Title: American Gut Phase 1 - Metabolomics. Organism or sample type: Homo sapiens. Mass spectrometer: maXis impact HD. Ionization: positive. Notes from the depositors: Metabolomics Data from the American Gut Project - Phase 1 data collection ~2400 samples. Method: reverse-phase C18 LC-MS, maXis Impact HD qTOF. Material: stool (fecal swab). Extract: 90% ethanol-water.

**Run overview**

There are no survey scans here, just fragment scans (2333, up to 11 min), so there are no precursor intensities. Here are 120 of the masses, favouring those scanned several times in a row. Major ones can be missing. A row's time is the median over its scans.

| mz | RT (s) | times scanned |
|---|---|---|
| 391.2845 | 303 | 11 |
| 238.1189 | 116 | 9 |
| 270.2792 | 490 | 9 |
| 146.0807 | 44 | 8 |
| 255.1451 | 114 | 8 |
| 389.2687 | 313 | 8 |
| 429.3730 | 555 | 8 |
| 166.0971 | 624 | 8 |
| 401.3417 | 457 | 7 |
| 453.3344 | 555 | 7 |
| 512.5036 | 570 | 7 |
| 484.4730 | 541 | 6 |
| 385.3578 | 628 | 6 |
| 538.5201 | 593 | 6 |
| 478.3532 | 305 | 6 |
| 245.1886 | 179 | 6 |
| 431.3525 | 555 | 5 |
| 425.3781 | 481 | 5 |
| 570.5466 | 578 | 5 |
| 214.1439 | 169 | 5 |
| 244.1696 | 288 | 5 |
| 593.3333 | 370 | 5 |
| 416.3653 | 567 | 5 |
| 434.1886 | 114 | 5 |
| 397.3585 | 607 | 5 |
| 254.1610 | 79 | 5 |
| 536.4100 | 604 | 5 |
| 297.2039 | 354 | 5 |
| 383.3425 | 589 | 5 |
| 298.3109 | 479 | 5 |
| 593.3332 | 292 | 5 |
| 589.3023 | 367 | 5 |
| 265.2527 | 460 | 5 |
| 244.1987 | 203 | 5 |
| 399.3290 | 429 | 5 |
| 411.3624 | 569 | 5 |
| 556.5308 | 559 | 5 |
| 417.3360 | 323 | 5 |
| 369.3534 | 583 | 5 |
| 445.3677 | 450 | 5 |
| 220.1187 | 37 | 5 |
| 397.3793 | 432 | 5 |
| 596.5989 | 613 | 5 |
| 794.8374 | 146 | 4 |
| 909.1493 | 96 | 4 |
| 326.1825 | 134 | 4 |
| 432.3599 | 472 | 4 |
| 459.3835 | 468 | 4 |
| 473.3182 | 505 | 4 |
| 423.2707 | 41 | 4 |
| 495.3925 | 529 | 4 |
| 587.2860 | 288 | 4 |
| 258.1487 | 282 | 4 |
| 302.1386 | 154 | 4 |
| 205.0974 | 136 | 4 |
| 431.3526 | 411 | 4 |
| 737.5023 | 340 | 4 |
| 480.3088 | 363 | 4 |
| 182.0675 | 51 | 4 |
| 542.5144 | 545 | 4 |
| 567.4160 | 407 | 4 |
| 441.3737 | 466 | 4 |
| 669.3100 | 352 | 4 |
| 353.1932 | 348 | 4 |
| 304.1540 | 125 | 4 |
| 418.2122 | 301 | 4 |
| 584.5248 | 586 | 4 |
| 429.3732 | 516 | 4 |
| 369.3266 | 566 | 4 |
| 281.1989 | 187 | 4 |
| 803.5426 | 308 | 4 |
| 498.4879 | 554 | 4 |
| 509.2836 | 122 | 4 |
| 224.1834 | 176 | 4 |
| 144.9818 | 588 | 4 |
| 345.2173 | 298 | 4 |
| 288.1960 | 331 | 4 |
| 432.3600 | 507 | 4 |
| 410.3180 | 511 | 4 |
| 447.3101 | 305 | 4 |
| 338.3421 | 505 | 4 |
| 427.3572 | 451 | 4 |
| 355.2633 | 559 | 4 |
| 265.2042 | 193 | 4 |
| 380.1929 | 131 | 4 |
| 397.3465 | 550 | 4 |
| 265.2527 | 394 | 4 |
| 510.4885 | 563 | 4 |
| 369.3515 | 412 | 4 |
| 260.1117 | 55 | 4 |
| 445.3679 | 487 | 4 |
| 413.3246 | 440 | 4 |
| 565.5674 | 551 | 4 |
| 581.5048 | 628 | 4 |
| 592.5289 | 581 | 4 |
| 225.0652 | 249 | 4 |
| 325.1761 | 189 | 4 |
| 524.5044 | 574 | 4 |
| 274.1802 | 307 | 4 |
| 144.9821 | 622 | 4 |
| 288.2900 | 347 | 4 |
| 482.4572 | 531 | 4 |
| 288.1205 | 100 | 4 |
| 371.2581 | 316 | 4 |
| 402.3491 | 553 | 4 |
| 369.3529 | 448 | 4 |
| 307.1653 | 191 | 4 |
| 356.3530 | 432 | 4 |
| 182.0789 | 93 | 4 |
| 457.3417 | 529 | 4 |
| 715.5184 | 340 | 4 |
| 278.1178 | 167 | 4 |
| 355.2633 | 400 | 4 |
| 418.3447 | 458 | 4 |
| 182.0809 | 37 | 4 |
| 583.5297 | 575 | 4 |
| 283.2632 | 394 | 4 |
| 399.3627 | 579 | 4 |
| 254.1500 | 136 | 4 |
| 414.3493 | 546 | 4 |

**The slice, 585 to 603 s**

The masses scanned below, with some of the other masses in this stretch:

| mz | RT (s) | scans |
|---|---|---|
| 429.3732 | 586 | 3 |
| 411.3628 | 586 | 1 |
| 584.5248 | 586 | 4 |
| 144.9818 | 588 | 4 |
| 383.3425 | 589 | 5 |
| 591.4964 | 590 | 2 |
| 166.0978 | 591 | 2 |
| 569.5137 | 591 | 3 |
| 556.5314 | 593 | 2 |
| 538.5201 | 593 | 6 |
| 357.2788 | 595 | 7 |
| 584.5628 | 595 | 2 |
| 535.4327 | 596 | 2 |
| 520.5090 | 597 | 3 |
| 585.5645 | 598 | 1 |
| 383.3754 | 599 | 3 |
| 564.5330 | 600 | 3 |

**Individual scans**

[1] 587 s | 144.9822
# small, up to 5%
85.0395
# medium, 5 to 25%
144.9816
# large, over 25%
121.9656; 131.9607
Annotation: Tentative composition C2H7ClO3P+. This scan alone may not settle the call. Some main peaks are unassigned, so the spectrum may be mixed.

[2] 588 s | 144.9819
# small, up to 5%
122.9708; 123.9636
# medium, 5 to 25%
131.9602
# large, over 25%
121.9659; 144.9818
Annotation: Reads as inorganic or metal-containing ion. (p = 0.80)

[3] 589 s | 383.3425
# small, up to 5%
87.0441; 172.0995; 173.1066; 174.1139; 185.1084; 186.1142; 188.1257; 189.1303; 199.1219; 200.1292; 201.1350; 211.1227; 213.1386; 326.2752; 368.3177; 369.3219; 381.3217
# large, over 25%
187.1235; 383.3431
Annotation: Tentative composition C26H43N2+. (p = 0.82).
Peak assignments:
- 383.3431 C26H43N2+ (precursor)
- 213.1386 C14H17N2+
- 199.1219 C13H15N2+
- 187.1235 C12H15N2+
- 186.1142 C12H14N2+•
- 173.1066 C11H13N2+

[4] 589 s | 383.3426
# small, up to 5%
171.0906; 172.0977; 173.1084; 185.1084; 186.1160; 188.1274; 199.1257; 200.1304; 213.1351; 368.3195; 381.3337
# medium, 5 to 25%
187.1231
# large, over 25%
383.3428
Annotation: Tentative composition C26H43N2+. This scan alone may not settle the call. (p = 0.82).
Peak assignments:
- 383.3428 C26H43N2+ (precursor)
- 187.1231 C12H15N2+

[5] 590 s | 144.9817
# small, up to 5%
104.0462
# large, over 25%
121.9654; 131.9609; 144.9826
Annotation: Tentative composition C2H7ClO3P+. This scan alone may not settle the call. Some main peaks are unassigned, so the spectrum may be mixed.

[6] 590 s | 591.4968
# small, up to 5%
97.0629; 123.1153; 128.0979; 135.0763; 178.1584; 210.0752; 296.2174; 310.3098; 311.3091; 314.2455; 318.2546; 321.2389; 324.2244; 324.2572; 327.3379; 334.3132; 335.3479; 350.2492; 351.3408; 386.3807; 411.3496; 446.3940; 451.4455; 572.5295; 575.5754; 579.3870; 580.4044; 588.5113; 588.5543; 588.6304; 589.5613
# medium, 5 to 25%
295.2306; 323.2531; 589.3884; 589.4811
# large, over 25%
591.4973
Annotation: Ion formula C35H68NaO5+; adduct and structure open. Another ion of the same compound would help confirm this.

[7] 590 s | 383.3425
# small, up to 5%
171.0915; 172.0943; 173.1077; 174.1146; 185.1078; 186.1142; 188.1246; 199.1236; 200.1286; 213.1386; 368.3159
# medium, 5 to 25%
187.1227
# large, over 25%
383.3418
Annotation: Tentative composition C26H43N2+. (p = 0.82).
Peak assignments:
- 383.3418 C26H43N2+ (precursor)
- 213.1386 C14H17N2+
- 199.1236 C13H15N2+
- 187.1227 C12H15N2+
- 186.1142 C12H14N2+•
- 185.1078 C12H13N2+
- 171.0915 C11H11N2+

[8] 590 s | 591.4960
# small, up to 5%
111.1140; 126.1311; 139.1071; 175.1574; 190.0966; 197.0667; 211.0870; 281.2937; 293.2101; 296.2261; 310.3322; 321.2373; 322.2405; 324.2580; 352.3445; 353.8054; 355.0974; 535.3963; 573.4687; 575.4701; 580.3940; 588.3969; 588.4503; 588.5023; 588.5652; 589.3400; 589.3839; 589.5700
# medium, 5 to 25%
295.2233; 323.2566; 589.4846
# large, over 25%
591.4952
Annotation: Tentative composition C35H68NaO5+. (p = 0.68).
Peak assignments:
- 591.4952 C35H68NaO5+ (precursor)
- 295.2233 C16H32NaO3+
- 293.2101 C18H29O3+

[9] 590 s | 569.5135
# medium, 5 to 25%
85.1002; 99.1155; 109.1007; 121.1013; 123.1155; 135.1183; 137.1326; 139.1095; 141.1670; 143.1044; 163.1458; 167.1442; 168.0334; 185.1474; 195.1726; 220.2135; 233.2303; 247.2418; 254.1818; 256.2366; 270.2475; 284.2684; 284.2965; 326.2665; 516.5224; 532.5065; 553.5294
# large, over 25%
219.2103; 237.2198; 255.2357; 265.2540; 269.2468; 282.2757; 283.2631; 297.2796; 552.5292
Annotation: Ion formula C35H69O5+; adduct and structure open. This scan alone may not settle the call.

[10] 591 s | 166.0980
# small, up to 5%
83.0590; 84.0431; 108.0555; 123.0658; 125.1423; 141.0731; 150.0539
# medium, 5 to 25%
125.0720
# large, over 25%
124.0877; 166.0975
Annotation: C8H12N3O+; most likely C8H11N3O as [M+H]+. No structure assigned. (p = 0.92). Class: Organonitrogen compounds. This scan alone may not settle the call.
Peak assignments:
- 166.0975 C8H12N3O+ (precursor)
- 124.0877 C6H10N3+

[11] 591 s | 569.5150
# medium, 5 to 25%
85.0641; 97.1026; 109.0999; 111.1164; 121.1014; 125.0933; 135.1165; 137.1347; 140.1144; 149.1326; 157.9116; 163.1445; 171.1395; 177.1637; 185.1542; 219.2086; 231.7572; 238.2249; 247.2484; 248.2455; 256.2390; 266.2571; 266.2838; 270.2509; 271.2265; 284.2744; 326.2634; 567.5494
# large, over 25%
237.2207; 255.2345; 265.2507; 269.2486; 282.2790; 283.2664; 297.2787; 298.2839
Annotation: Ion formula C35H69O5+; adduct and structure open. This scan alone may not settle the call.

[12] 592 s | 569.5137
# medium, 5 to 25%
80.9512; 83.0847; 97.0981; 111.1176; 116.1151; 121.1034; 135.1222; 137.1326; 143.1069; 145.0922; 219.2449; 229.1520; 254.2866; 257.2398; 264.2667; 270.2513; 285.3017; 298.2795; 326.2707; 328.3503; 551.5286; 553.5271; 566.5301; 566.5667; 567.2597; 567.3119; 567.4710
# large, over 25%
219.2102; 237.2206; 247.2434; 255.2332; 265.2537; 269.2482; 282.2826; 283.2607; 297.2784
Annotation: Ion formula C35H69O5+; adduct and structure open.

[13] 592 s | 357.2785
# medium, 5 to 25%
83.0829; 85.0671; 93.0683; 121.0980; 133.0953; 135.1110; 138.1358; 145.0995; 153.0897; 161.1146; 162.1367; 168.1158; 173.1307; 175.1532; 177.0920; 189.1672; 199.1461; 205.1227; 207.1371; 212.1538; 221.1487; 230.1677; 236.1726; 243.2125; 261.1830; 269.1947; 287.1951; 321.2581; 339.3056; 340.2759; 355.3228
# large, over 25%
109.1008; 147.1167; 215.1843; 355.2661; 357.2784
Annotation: Tentative composition C24H37O2+.

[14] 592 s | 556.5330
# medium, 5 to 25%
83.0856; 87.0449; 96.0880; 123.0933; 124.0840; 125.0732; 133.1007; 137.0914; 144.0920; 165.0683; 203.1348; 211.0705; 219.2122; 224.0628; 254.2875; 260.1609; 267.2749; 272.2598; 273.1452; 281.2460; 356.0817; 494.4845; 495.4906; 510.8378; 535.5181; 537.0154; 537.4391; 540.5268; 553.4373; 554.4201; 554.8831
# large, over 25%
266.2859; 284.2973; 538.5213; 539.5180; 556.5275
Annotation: Losses from the precursor: H2O to 538.5213. Small ions: 83.0856 C6H11+.

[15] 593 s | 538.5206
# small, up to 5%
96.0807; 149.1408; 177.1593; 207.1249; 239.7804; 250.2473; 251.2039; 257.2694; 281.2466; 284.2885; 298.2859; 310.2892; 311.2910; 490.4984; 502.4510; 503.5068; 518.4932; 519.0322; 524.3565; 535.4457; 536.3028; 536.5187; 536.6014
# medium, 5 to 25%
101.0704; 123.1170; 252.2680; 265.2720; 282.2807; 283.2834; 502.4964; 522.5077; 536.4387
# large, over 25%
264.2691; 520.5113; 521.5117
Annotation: Fragments are those of a ceramide. Mass fits Cer 18:1;O2/16:0, C34H67NO3, as [M+H]+.
Peak assignments:
- 502.4964 C34H64NO+
- 490.4984 C33H64NO+
- 264.2691 C18H34N+
- 252.2680 C17H34N+
- 123.1170 C9H15+

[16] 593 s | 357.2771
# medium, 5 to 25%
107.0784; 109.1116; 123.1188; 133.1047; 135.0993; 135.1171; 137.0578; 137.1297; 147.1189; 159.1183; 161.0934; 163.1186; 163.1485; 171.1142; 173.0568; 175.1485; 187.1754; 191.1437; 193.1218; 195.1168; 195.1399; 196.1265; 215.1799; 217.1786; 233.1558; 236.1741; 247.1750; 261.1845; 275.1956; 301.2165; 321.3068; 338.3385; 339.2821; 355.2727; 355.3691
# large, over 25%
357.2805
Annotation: Tentative composition C24H37O2+. This scan alone may not settle the call.

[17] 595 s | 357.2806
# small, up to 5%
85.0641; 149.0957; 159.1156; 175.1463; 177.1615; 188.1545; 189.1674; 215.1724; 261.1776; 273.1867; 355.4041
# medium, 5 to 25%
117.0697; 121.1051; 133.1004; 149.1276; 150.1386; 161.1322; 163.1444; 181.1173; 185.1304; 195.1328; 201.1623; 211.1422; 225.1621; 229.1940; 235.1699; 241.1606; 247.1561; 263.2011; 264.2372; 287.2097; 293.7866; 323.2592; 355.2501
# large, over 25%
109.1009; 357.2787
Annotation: Tentative composition C24H37O2+. This scan alone may not settle the call.

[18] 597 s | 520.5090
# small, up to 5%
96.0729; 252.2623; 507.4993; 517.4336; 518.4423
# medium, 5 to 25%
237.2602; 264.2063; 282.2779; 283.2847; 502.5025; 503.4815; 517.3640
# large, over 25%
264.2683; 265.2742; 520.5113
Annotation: Elutes with scan 15, and together they fit one molecule, C34H67NO3, as [M+H]+ there and [M+H-H2O]+ here. So this ion is probably C34H66NO2+.
Peak assignments:
- 520.5113 C34H66NO2+ (precursor)
- 503.4815 C34H63O2+
- 282.2779 C18H36NO+
- 264.2683 C18H34N+

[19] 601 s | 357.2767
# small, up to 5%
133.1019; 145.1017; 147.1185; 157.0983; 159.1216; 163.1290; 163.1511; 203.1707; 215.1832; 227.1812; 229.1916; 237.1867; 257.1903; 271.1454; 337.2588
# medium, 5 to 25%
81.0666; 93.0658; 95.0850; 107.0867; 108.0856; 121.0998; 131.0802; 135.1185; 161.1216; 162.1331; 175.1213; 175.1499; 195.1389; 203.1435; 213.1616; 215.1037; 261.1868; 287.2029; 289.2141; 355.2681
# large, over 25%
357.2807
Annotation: Losses from the precursor: C5H8 to 289.2141. Small ions: 145.1017 C11H13+, 95.0850 C7H11+.

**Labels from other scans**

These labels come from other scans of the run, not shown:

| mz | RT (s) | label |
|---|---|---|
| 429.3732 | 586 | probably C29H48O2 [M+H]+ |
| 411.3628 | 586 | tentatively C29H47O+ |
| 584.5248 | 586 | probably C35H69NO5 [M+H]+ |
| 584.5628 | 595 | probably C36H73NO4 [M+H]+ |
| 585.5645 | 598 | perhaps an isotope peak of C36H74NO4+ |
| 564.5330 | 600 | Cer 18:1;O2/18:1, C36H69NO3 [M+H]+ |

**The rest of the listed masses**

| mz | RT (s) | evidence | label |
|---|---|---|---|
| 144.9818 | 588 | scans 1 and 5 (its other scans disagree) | tentatively C2H7ClO3P+ (the spectrum may be mixed) |
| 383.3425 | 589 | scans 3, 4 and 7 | tentatively C26H43N2+ |
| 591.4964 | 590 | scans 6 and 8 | probably C35H68NaO5+ |
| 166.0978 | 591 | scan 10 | probably C8H11N3O [M+H]+ |
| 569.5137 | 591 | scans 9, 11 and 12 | probably C35H69O5+ |
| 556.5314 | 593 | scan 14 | unknown |
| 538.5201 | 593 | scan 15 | Cer 18:1;O2/16:0, C34H67NO3 [M+H]+ |
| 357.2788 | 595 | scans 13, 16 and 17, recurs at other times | tentatively C24H37O2+ (perhaps background, or a peak's tail) |
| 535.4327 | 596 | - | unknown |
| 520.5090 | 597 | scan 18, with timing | probably [M+H-H2O]+ of the molecule that gives 538.5201 (Cer 18:1;O2/16:0) |
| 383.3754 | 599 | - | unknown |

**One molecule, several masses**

- At 593 s, 2 masses probably come from one molecule, Cer 18:1;O2/16:0 (C34H67NO3): 538.5201 [M+H]+ and 520.5090 [M+H-H2O]+.